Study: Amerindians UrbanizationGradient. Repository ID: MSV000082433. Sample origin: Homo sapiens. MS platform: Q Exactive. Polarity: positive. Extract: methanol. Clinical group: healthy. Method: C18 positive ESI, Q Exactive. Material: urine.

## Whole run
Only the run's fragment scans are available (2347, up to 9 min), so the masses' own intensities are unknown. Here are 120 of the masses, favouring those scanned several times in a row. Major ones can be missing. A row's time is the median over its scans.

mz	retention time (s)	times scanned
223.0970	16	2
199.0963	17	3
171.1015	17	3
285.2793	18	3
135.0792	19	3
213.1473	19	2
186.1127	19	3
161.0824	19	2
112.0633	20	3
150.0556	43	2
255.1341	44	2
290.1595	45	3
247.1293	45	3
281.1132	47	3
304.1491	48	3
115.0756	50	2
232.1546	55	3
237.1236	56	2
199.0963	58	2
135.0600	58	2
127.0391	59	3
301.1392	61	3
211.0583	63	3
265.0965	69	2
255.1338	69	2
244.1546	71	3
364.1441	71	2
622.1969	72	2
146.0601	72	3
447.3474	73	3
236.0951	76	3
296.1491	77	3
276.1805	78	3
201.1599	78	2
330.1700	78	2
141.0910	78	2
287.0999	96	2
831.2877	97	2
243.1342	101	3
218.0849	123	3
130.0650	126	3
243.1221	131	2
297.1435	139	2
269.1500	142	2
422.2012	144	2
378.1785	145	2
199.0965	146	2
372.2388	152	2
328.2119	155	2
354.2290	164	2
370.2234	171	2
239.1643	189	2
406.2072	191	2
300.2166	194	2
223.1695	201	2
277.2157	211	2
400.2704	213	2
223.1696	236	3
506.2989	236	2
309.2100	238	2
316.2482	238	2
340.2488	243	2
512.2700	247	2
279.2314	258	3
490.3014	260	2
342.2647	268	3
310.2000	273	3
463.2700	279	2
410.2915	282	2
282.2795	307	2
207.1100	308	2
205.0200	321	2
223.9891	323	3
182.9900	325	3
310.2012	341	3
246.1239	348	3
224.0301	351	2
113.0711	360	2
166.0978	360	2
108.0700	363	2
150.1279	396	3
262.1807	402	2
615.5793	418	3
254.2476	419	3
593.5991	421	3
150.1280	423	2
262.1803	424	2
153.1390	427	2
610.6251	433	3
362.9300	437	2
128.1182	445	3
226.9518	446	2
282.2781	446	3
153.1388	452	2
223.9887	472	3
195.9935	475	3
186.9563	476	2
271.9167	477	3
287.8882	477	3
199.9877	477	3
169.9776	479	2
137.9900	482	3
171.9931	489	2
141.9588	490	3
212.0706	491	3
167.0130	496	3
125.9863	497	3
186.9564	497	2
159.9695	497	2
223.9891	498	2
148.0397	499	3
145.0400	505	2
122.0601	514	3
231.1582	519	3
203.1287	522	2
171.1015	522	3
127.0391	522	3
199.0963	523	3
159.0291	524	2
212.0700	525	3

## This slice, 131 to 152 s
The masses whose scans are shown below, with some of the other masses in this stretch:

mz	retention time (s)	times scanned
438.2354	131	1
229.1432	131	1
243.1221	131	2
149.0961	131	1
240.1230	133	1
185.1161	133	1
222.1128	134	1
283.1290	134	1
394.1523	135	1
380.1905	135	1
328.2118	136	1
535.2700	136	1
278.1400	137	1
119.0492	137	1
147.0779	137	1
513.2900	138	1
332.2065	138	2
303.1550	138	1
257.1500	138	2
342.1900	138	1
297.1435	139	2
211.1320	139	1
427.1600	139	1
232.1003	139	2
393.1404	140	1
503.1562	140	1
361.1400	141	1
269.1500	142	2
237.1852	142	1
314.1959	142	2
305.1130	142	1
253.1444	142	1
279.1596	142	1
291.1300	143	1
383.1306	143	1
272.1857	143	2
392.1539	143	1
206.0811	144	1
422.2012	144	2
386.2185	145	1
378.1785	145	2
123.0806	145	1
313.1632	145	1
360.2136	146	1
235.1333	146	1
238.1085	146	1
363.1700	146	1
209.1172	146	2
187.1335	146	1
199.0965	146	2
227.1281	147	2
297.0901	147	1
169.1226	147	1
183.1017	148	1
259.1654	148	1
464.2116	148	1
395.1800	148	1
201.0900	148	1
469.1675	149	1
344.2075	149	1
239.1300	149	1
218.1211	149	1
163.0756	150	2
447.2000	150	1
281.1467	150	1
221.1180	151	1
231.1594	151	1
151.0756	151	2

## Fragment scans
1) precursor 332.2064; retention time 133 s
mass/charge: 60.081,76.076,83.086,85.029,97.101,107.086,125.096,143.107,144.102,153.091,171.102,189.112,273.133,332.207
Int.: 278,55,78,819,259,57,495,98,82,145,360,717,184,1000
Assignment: acylcarnitine; CAR 9:1;O2; C16H29NO6; [M+H]+. Only the carbons, unsaturation and extra oxygens of the chain are known.
Peaks:
- m/z 60.081 C3H10N+
- m/z 76.076 C3H10NO+
- m/z 83.086 C6H11+
- m/z 85.029 C4H5O2+
- m/z 97.101 C7H13+
- m/z 107.086 C8H11+
- m/z 125.096 C8H13O+
- m/z 143.107 C8H15O2+ (C8H15NO4 lost)
- m/z 144.102 C7H14NO2+ (C9H16O4 lost)
- m/z 153.091 C9H13O2+ (C7H17NO4 lost)
- m/z 171.102 C9H15O3+ (C7H15NO3 lost)
- m/z 189.112 C9H17O4+ (C7H13NO2 lost)
- m/z 273.133 C13H21O6+ (C3H9N lost)
- m/z 332.207 C16H30NO6+ (precursor)

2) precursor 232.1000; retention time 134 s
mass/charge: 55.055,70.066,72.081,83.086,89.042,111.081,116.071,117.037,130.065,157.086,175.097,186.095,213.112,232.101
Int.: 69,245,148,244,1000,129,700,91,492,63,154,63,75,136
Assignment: Likely S-methylcaptopril, CSCC(C)C(=O)N1CCCC1C(=O)O (C10H17NO3S, [M+H]+). Class: Carboxylic acids and derivatives.
Peaks:
- m/z 55.055 C4H7+ (C6H11NO3S lost)
- m/z 70.066 C4H8N+ pyrrolinium (proline/pyrrolidine immonium)
- m/z 72.081 C4H10N+ (C6H8O3S lost)
- m/z 83.086 C6H11+ (C4H7NO3S lost)
- m/z 89.042 C4H9S+ (C6H9NO3 lost)
- m/z 111.081 C7H11O+ (C3H7NO2S lost)
- m/z 116.071 C5H10NO2+ (C5H8OS lost)
- m/z 117.037 C5H9OS+ (C5H9NO2 lost)
- m/z 130.065 C9H8N+
- m/z 157.086 C8H13O3+ (C2H5NS lost)
- m/z 186.095 C9H16NOS+ (CH2O2 lost)
- m/z 232.101 C10H18NO3S+ (precursor)
Candidates for C10H17NO3S [M+H]+, with the chance of each:
- S-methylcaptopril, CSCC(C)C(=O)N1CCCC1C(=O)O (76%)
- other (24%)

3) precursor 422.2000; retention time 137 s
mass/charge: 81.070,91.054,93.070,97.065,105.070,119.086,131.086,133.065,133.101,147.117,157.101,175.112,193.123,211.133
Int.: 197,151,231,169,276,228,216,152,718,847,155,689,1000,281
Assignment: Best ion formula, uncertain: C18H32NO10+.
Peaks:
- m/z 81.070 C6H9+
- m/z 91.054 C7H7+
- m/z 93.070 C7H9+
- m/z 97.065 C6H9O+
- m/z 105.070 C8H9+
- m/z 119.086 C9H11+
- m/z 131.086 C10H11+
- m/z 133.065 C9H9O+
- m/z 133.101 C10H13+
- m/z 147.117 C11H15+
- m/z 157.101 C12H13+
- m/z 175.112 C12H15O+
- m/z 193.123 C12H17O2+
- m/z 211.133 C12H19O3+

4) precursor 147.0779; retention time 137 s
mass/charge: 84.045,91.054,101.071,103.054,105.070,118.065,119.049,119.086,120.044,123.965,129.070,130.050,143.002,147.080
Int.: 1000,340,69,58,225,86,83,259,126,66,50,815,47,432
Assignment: Small ions: 130.050 C5H8NO3+, 118.065 C8H8N+, 105.070 C8H9+, 103.054 C8H7+, 101.071 C4H9N2O+, 91.054 C7H7+, 84.045 C4H6NO+. Possible markers: 91.054 (benzyl or tropylium), 84.045 (glutamate or glutamine fragment). No formula scored well. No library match.

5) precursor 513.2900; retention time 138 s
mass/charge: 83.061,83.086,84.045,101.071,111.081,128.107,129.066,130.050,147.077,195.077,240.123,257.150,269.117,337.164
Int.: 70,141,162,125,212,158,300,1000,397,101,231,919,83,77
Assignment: Best ion formula, uncertain: C24H41N4O8+.
Peaks:
- m/z 83.061 C4H7N2+
- m/z 83.086 C6H11+
- m/z 84.045 C4H6NO+
- m/z 101.071 C4H9N2O+
- m/z 111.081 C7H11O+
- m/z 128.107 C7H14NO+
- m/z 129.066 C5H9N2O2+
- m/z 130.050 C5H8NO3+
- m/z 147.077 C5H11N2O3+
- m/z 195.077 C9H11N2O3+
- m/z 240.123 C12H18NO4+
- m/z 257.150 C12H21N2O4+
- m/z 269.117 C17H17O3+
- m/z 337.164 C18H25O6+ (C6H16N4O2 lost)

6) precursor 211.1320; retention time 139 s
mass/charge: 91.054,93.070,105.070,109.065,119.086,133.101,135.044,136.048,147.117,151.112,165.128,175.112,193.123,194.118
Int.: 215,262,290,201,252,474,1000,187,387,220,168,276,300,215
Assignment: The ion is C12H19O3+. A better scan would help confirm this.
Peaks:
- m/z 91.054 C7H7+ (C5H12O3 lost)
- m/z 93.070 C7H9+ (C5H10O3 lost)
- m/z 105.070 C8H9+ (C4H10O3 lost)
- m/z 109.065 C7H9O+ (C5H10O2 lost)
- m/z 119.086 C9H11+ (C3H8O3 lost)
- m/z 133.101 C10H13+ (C2H6O3 lost)
- m/z 147.117 C11H15+ (CH2O2 + H2O lost)
- m/z 151.112 C10H15O+ (C2H4O2 lost)
- m/z 165.128 C11H17O+ (CH2O2 lost)
- m/z 175.112 C12H15O+ (2 H2O lost)
- m/z 193.123 C12H17O2+ (H2O lost)

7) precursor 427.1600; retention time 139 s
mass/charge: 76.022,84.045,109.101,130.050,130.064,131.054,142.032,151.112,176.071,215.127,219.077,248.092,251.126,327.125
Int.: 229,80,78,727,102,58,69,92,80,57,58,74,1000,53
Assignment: Small ions: 130.064 C9H8N+, 130.050 C5H8NO3+, 109.101 C8H13+, 84.045 C4H6NO+. No formula scored well. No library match.

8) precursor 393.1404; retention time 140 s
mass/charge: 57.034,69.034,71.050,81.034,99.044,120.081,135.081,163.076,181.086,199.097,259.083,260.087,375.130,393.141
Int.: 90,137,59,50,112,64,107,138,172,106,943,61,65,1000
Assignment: Likely formula C17H20N4O7 ([M+H]+, ion C17H21N4O7+).
Peaks:
- m/z 57.034 C3H5O+
- m/z 69.034 C4H5O+
- m/z 71.050 C4H7O+
- m/z 81.034 C5H5O+
- m/z 99.044 C5H7O2+
- m/z 120.081 C8H10N+
- m/z 135.081 C9H11O+
- m/z 163.076 C10H11O2+
- m/z 181.086 C10H13O3+
- m/z 199.097 C10H15O4+ (C7H6N4O3 lost)
- m/z 375.130 C17H19N4O6+ (H2O lost)
- m/z 393.141 C17H21N4O7+ (precursor)
Candidates for C17H20N4O7 [M+H]+, with the chance of each:
- Cc1cc2nc3c(=O)[nH]c(=O)nc-3n(CC(O)C(O)C(O)CO)c2cc1CO (6%)
- Riboflavol, Cc1cc2nc3c(=O)n(O)c(=O)nc-3n(CC(O)C(O)C(O)CO)c2cc1C (5%)
- Cc1cc2c(nc3c(=O)[nH]c(=O)nc-3n2CC(O)C(O)C(O)CO)c(O)c1C (in silico) (3%)
- other (86%)

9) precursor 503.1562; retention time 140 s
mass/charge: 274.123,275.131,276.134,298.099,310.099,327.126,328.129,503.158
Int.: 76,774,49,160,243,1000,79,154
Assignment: Tentatively O=C(O)C1OC(Oc2cnc3c(c2)CCc2cc(Cl)ccc2C3=C2CCNCC2)C(O)C(O)C1O or a related isomer (C25H27ClN2O7, [M+H]+).
Peaks:
- m/z 274.123 C19H16NO+
- m/z 275.131 C16H20ClN2+
- m/z 298.099 C18H17ClNO+
- m/z 310.099 C19H17ClNO+ (C6H11NO6 lost)
- m/z 327.126 C19H20ClN2O+ (C6H8O6 lost)
- m/z 503.158 C25H28ClN2O7+ (precursor)

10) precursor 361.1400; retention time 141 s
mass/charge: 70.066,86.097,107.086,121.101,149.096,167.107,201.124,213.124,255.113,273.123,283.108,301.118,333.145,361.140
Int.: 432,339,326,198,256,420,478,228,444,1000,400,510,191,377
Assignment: Likely formula C18H20N2O6 ([M+H]+, ion C18H21N2O6+). A better scan would help confirm this.
Peaks:
- m/z 70.066 C4H8N+
- m/z 86.097 C5H12N+
- m/z 107.086 C8H11+
- m/z 121.101 C9H13+
- m/z 149.096 C10H13O+
- m/z 167.107 C10H15O2+ (C8H6N2O4 lost)
- m/z 213.124 C10H17N2O3+ (C8H4O3 lost)
- m/z 255.113 C15H15N2O2+ (C3H6O4 lost)
- m/z 273.123 C15H17N2O3+ (C3H4O3 lost)
- m/z 283.108 C16H15N2O3+ (C2H6O3 lost)
- m/z 301.118 C16H17N2O4+ (C2H4O2 lost)
- m/z 333.145 C17H21N2O5+ (CO lost)
- m/z 361.140 C18H21N2O6+ (precursor)
Candidates for C18H20N2O6 [M+H]+, with the chance of each:
- CC1=C(CCC(=O)O)C(=Cc2[nH]c(C=O)c(C)c2CCC(=O)O)NC1=O (in silico) (7%)
- Cc1c(-c2[nH]c(C=O)c(CCC(=O)O)c2C)[nH]c(C=O)c1CCC(=O)O (in silico) (3%)
- Cc1c(C=O)[nH]c(-c2[nH]c(C=O)c(C)c2CCC(=O)O)c1CCC(=O)O (in silico) (3%)
- other (87%)

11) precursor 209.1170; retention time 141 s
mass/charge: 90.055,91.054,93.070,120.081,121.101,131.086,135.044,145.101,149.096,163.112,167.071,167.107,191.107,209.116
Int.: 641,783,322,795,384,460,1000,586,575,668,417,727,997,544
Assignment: Precursor loses H2O to 191.107, C2H2O to 167.107, CH2O2 to 163.112, CH2O2 + H2O to 145.101. Small ions: 145.101 C11H13+, 131.086 C10H11+, 121.101 C9H13+, 93.070 C7H9+, 91.054 C7H7+. Possible markers: 91.054 (benzyl or tropylium). No formula scored well. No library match.

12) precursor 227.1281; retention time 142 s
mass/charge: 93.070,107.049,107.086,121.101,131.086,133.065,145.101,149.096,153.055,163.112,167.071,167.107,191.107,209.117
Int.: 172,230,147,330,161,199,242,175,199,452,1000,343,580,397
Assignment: Precursor loses H2O to 209.117, 2 H2O to 191.107, C2H4O2 to 167.107, CH2O2 + H2O to 163.112. Small ions: 163.112 C11H15O+, 153.055 C8H9O3+, 149.096 C10H13O+, 121.101 C9H13+, 107.086 C8H11+, 93.070 C7H9+. No formula scored well. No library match.

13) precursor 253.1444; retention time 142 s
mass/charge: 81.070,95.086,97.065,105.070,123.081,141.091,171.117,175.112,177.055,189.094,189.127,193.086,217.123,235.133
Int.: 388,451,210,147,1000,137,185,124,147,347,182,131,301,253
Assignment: Likely formula C14H20O4 ([M+H]+, ion C14H21O4+).
Peaks:
- m/z 81.070 C6H9+ (C8H12O4 lost)
- m/z 95.086 C7H11+ (C7H10O4 lost)
- m/z 97.065 C6H9O+ (C8H12O3 lost)
- m/z 105.070 C8H9+ (C6H12O4 lost)
- m/z 123.081 C8H11O+ (C6H10O3 lost)
- m/z 141.091 C8H13O2+ (C6H8O2 lost)
- m/z 171.117 C13H15+
- m/z 175.112 C12H15O+ (C2H6O3 lost)
- m/z 189.127 C13H17O+ (CH2O2 + H2O lost)
- m/z 193.086 C11H13O3+ (C3H8O lost)
- m/z 217.123 C14H17O2+ (2 H2O lost)
- m/z 235.133 C14H19O3+ (H2O lost)

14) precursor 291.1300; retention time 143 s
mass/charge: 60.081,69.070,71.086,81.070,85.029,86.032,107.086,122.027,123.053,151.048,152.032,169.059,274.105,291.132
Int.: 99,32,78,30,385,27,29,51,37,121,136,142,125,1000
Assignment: Likely formula C13H20N2O4 ([M+Na]+, ion C13H20N2NaO4+).
Peaks:
- m/z 60.081 C3H10N+
- m/z 69.070 C5H9+
- m/z 71.086 C5H11+
- m/z 81.070 C6H9+
- m/z 85.029 C4H5O2+
- m/z 107.086 C8H11+ (C5H9N2NaO4 lost)
- m/z 123.053 C4H8N2NaO+ (C9H12O3 lost)
- m/z 151.048 C5H8N2NaO2+ (C8H12O2 lost)
- m/z 152.032 C5H7NNaO3+ (C8H13NO lost)
- m/z 169.059 C5H10N2NaO3+ (C8H10O lost)
- m/z 274.105 C13H17NNaO4+ (NH3 lost)
- m/z 291.132 C13H20N2NaO4+ (precursor)

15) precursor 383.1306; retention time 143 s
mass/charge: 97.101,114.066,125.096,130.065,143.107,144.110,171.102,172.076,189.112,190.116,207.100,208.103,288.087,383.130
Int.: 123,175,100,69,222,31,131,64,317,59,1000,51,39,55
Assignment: Likely formula C16H24O9 ([M+Na]+, ion C16H24NaO9+).
Peaks:
- m/z 97.101 C7H13+
- m/z 125.096 C8H13O+
- m/z 143.107 C8H15O2+
- m/z 171.102 C9H15O3+
- m/z 189.112 C9H17O4+ (C7H7NaO5 lost)
- m/z 207.100 C10H16NaO3+ (C6H8O6 lost)
- m/z 383.130 C16H24NaO9+ (precursor)

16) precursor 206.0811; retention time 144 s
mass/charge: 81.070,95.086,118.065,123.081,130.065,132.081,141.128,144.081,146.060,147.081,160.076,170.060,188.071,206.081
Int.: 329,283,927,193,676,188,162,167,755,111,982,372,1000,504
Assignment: Likely Indolelactic acid, O=C(O)C(O)Cc1c[nH]c2ccccc12 (C11H11NO3, [M+H]+).
Peaks:
- m/z 81.070 C6H9+ (C5H3NO3 lost)
- m/z 118.065 C8H8N+ (C3H4O3 lost)
- m/z 123.081 C8H11O+ (C3HNO2 lost)
- m/z 130.065 C9H8N+ indolylmethyl (quinolinium)
- m/z 132.081 C9H10N+ (C2H2O3 lost)
- m/z 144.081 C10H10N+ (CH2O3 lost)
- m/z 146.060 C9H8NO+ (C2H4O2 lost)
- m/z 147.081 C10H11O+ (CHNO2 lost)
- m/z 160.076 C10H10NO+ (CH2O2 lost)
- m/z 170.060 C11H8NO+ (2 H2O lost)
- m/z 188.071 C11H10NO2+ (H2O lost)
- m/z 206.081 C11H12NO3+ (precursor)
Candidates for C11H11NO3 [M+H]+, with the chance of each:
- Indolelactic acid, O=C(O)C(O)Cc1c[nH]c2ccccc12 (80%)
- other (20%)

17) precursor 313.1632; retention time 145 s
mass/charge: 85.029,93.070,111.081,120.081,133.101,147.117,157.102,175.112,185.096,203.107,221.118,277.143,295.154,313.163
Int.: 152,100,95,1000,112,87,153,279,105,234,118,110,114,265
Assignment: Precursor loses H2O to 295.154, 2 H2O to 277.143. Small ions: 157.102 C12H13+, 147.117 C11H15+, 133.101 C10H13+, 120.081 C8H10N+, 93.070 C7H9+, 85.029 C4H5O2+. Possible markers: 120.081 (phenylalanine immonium). No formula scored well. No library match.

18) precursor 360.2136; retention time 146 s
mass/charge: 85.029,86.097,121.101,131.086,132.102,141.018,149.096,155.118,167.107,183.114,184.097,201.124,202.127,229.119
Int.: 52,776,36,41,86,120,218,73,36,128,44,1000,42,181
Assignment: Tentatively Asp-Ile-Ile, CCC(C)C(NC(=O)C(NC(=O)C(N)CC(=O)O)C(C)CC)C(=O)O or a related isomer (C16H29N3O6, [M+H]+).
Peaks:
- m/z 85.029 C4H5O2+
- m/z 86.097 C5H12N+
- m/z 131.086 C10H11+
- m/z 132.102 C6H14NO2+
- m/z 141.018 C6H5O4+
- m/z 149.096 C10H13O+
- m/z 155.118 C8H15N2O+
- m/z 183.114 C9H15N2O2+ (C7H15NO4 lost)
- m/z 184.097 C9H14NO3+ (C7H16N2O3 lost)
- m/z 201.124 C9H17N2O3+ (C7H13NO3 lost)
- m/z 229.119 C10H17N2O4+ (C6H13NO2 lost)

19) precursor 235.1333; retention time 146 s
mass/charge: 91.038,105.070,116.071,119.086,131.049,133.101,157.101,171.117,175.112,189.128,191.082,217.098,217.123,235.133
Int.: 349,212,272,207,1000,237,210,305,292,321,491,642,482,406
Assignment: Elutes with scan 13, and together they fit one molecule, C14H20O4, as [M+H]+ there and [M+H-H2O]+ here. The ion is then C14H19O3+.
Peaks:
- m/z 105.070 C8H9+ (C6H10O3 lost)
- m/z 119.086 C9H11+ (C5H8O3 lost)
- m/z 131.049 C9H7O+ (C5H12O2 lost)
- m/z 133.101 C10H13+ (C4H6O3 lost)
- m/z 157.101 C12H13+ (C2H6O3 lost)
- m/z 171.117 C13H15+ (CH2O2 + H2O lost)
- m/z 175.112 C12H15O+ (C2H4O2 lost)
- m/z 189.128 C13H17O+ (CH2O2 lost)
- m/z 217.123 C14H17O2+ (H2O lost)
- m/z 235.133 C14H19O3+ (precursor)

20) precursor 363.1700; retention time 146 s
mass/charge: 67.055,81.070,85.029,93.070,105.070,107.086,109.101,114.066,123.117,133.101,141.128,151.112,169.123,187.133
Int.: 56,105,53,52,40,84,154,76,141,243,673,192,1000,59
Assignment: Small ions: 151.112 C10H15O+, 133.101 C10H13+, 123.117 C9H15+, 109.101 C8H13+, 107.086 C8H11+, 93.070 C7H9+, 85.029 C4H5O2+, 81.070 C6H9+, 67.055 C5H7+. No formula scored well. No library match.

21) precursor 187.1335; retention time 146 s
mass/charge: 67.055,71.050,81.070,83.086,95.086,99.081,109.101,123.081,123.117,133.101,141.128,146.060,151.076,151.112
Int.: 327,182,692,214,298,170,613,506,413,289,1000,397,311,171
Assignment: Precursor loses 2 H2O to 151.112, CH2O2 to 141.128, 3 H2O to 133.101, CH2O2 + H2O to 123.117. Small ions: 123.117 C9H15+, 109.101 C8H13+, 95.086 C7H11+, 83.086 C6H11+, 81.070 C6H9+, 71.050 C4H7O+, 67.055 C5H7+. No formula scored well. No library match.

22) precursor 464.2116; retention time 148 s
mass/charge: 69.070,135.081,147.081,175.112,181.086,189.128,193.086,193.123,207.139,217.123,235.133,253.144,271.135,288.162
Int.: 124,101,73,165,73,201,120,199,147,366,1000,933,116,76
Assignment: Small ions: 69.070 C5H9+. Candidate ion formulas, none certain: C24H34NO6S+ 0.11. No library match.

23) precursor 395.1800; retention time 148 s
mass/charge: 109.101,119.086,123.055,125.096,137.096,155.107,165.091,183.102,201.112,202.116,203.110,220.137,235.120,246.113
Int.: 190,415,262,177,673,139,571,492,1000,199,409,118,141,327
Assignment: Small ions: 119.086 C9H11+, 109.101 C8H13+. No formula scored well. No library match.

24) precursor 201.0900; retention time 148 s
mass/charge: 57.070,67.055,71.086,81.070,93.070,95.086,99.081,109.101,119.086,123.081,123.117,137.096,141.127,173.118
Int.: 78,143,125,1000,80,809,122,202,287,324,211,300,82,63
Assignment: Best ion formula, uncertain: C13H13O2+. This ion alone may not settle the call.

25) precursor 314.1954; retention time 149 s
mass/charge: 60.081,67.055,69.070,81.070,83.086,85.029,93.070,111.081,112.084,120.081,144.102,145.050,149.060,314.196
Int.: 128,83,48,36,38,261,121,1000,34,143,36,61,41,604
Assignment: This mass peaks at the same time as that of scan 1, and together they fit one molecule, C16H29NO6, as [M+H]+ there and [M+H-H2O]+ here. So this ion is probably C16H28NO5+.
Peaks:
- m/z 60.081 C3H10N+
- m/z 67.055 C5H7+
- m/z 69.070 C5H9+
- m/z 85.029 C4H5O2+
- m/z 93.070 C7H9+
- m/z 111.081 C7H11O+
- m/z 120.081 C8H10N+ (C8H18O5 lost)
- m/z 145.050 C6H9O4+ (C10H19NO lost)
- m/z 149.060 C9H9O2+
- m/z 314.196 C16H28NO5+ (precursor)

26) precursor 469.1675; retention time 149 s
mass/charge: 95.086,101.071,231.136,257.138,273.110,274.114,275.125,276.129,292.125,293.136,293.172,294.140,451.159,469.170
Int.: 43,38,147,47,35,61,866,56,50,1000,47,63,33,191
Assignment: Best ion formula, uncertain: C20H30NaO11+.
Peaks:
- m/z 95.086 C7H11+
- m/z 231.136 C13H20NaO2+
- m/z 275.125 C14H20NaO4+ (C6H10O7 lost)
- m/z 293.136 C14H22NaO5+ (C6H8O6 lost)
- m/z 293.172 C15H26NaO4+ (C5H4O7 lost)
- m/z 469.170 C20H30NaO11+ (precursor)

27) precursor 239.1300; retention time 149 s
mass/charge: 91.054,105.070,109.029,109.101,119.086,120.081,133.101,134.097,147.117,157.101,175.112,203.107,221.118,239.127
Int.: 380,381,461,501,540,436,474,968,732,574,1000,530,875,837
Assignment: Small ions: 147.117 C11H15+, 134.097 C9H12N+, 133.101 C10H13+, 120.081 C8H10N+, 119.086 C9H11+, 109.101 C8H13+, 105.070 C8H9+, 91.054 C7H7+. Possible markers: 120.081 (phenylalanine immonium), 91.054 (benzyl or tropylium). No formula scored well. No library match.

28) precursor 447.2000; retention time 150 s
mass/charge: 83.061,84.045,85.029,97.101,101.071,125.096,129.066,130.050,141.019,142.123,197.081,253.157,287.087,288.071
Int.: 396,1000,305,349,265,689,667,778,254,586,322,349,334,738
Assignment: Best ion formula, uncertain: C19H31N2O10+.
Peaks:
- m/z 83.061 C4H7N2+
- m/z 84.045 C4H6NO+
- m/z 85.029 C4H5O2+
- m/z 97.101 C7H13+
- m/z 101.071 C4H9N2O+
- m/z 125.096 C8H13O+
- m/z 129.066 C5H9N2O2+
- m/z 130.050 C5H8NO3+
- m/z 141.019 C6H5O4+
- m/z 142.123 C8H16NO+
- m/z 197.081 C10H13O4+
- m/z 287.087 C11H15N2O7+ (C8H16O3 lost)
- m/z 288.071 C11H14NO8+ (C8H17NO2 lost)

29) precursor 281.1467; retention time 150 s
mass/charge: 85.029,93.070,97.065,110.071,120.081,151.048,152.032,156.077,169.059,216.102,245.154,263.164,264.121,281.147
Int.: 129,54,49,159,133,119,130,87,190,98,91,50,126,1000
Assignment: [M+Na]+ of C12H22N2O4; probably Gln-C7:0, CCCCCCC(=O)NC(CCC(N)=O)C(=O)O or a near isomer. Class: Carboxylic acids and derivatives.
Peaks:
- m/z 85.029 C4H5O2+ (C8H17N2NaO2 lost)
- m/z 93.070 C7H9+ (C5H13N2NaO4 lost)
- m/z 97.065 C6H9O+ (C6H13N2NaO3 lost)
- m/z 120.081 C8H10N+
- m/z 151.048 C5H8N2NaO2+ (C7H14O2 lost)
- m/z 152.032 C5H7NNaO3+ (C7H15NO lost)
- m/z 169.059 C5H10N2NaO3+ (C7H12O lost)
- m/z 264.121 C12H19NNaO4+ (NH3 lost)
- m/z 281.147 C12H22N2NaO4+ (precursor)
Candidates for C12H22N2O4 [M+Na]+, with the chance of each:
- Gln-C7:0, CCCCCCC(=O)NC(CCC(N)=O)C(=O)O (11%)
- other (89%)

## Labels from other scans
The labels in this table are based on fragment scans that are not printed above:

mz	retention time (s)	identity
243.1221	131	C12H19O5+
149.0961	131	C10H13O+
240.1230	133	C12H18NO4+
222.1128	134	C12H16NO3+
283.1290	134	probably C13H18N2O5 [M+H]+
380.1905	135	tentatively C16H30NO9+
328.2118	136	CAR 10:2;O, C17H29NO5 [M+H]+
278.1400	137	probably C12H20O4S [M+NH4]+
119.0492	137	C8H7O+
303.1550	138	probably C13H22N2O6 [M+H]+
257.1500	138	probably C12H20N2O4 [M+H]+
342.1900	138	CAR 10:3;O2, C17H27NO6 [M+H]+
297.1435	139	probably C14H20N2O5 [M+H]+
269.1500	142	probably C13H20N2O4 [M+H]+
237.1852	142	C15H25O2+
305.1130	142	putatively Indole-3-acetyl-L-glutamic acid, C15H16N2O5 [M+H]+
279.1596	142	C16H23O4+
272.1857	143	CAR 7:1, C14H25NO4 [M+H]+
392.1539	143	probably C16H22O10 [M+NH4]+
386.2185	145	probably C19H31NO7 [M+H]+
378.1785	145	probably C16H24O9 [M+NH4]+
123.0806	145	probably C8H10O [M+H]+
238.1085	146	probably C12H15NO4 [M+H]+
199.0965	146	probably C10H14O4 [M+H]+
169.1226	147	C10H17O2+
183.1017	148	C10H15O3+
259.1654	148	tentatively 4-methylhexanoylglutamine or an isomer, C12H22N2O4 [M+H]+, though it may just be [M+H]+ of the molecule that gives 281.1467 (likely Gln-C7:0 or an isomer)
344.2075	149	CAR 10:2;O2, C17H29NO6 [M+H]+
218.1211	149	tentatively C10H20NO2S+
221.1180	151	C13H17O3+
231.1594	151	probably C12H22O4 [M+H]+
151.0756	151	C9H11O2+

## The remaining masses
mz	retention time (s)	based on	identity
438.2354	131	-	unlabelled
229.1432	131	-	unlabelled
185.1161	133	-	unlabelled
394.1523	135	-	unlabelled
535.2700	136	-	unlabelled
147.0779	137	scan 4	unlabelled
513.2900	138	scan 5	tentatively C24H41N4O8+
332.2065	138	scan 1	CAR 9:1;O2, C16H29NO6 [M+H]+
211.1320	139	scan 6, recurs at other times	probably C12H19O3+ (perhaps background, or a peak's tail)
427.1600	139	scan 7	unlabelled
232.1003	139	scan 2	likely S-methylcaptopril, C10H17NO3S [M+H]+
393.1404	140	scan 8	probably C17H20N4O7 [M+H]+
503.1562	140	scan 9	tentatively O=C(O)C1OC(Oc2cnc3c(c2)CCc2cc(Cl)ccc2C3=C2CCNCC2)C(O)C(O)C1O or an isomer, C25H27ClN2O7 [M+H]+
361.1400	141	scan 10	probably C18H20N2O6 [M+H]+
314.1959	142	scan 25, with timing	probably [M+H-H2O]+ of the molecule that gives 332.2065 (CAR 9:1;O2)
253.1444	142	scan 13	probably C14H20O4 [M+H]+
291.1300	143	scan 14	probably C13H20N2O4 [M+Na]+
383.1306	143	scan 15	probably C16H24O9 [M+Na]+
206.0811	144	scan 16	likely Indolelactic acid, C11H11NO3 [M+H]+
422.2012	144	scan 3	tentatively C18H32NO10+
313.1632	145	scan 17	unlabelled
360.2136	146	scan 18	tentatively Asp-Ile-Ile or an isomer, C16H29N3O6 [M+H]+
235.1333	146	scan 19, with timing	probably [M+H-H2O]+ of the molecule that gives 253.1444 (C14H20O4)
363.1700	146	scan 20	unlabelled
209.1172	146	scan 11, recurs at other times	unlabelled (perhaps background, or a peak's tail)
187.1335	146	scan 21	unlabelled
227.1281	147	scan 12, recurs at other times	unlabelled (perhaps background, or a peak's tail)
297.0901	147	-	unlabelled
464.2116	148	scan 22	unlabelled
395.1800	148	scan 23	unlabelled
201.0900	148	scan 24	tentatively C13H13O2+
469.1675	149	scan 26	tentatively C20H30NaO11+
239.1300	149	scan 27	unlabelled
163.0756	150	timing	probably [M+H-2H2O]+ of the molecule that gives 199.0965 (C10H14O4)
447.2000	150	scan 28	tentatively C19H31N2O10+
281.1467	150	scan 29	likely Gln-C7:0 or an isomer, C12H22N2O4 [M+Na]+

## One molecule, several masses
- At 138 s, 2 masses probably come from one molecule, CAR 9:1;O2 (C16H29NO6): 332.2065 [M+H]+ and 314.1959 [M+H-H2O]+.
- At 142 s, 2 masses probably come from one molecule, C14H20O4: 253.1444 [M+H]+ and 235.1333 [M+H-H2O]+.
- At 146 s, 2 masses probably come from one molecule, C10H14O4: 199.0965 [M+H]+ and 163.0756 [M+H-2H2O]+.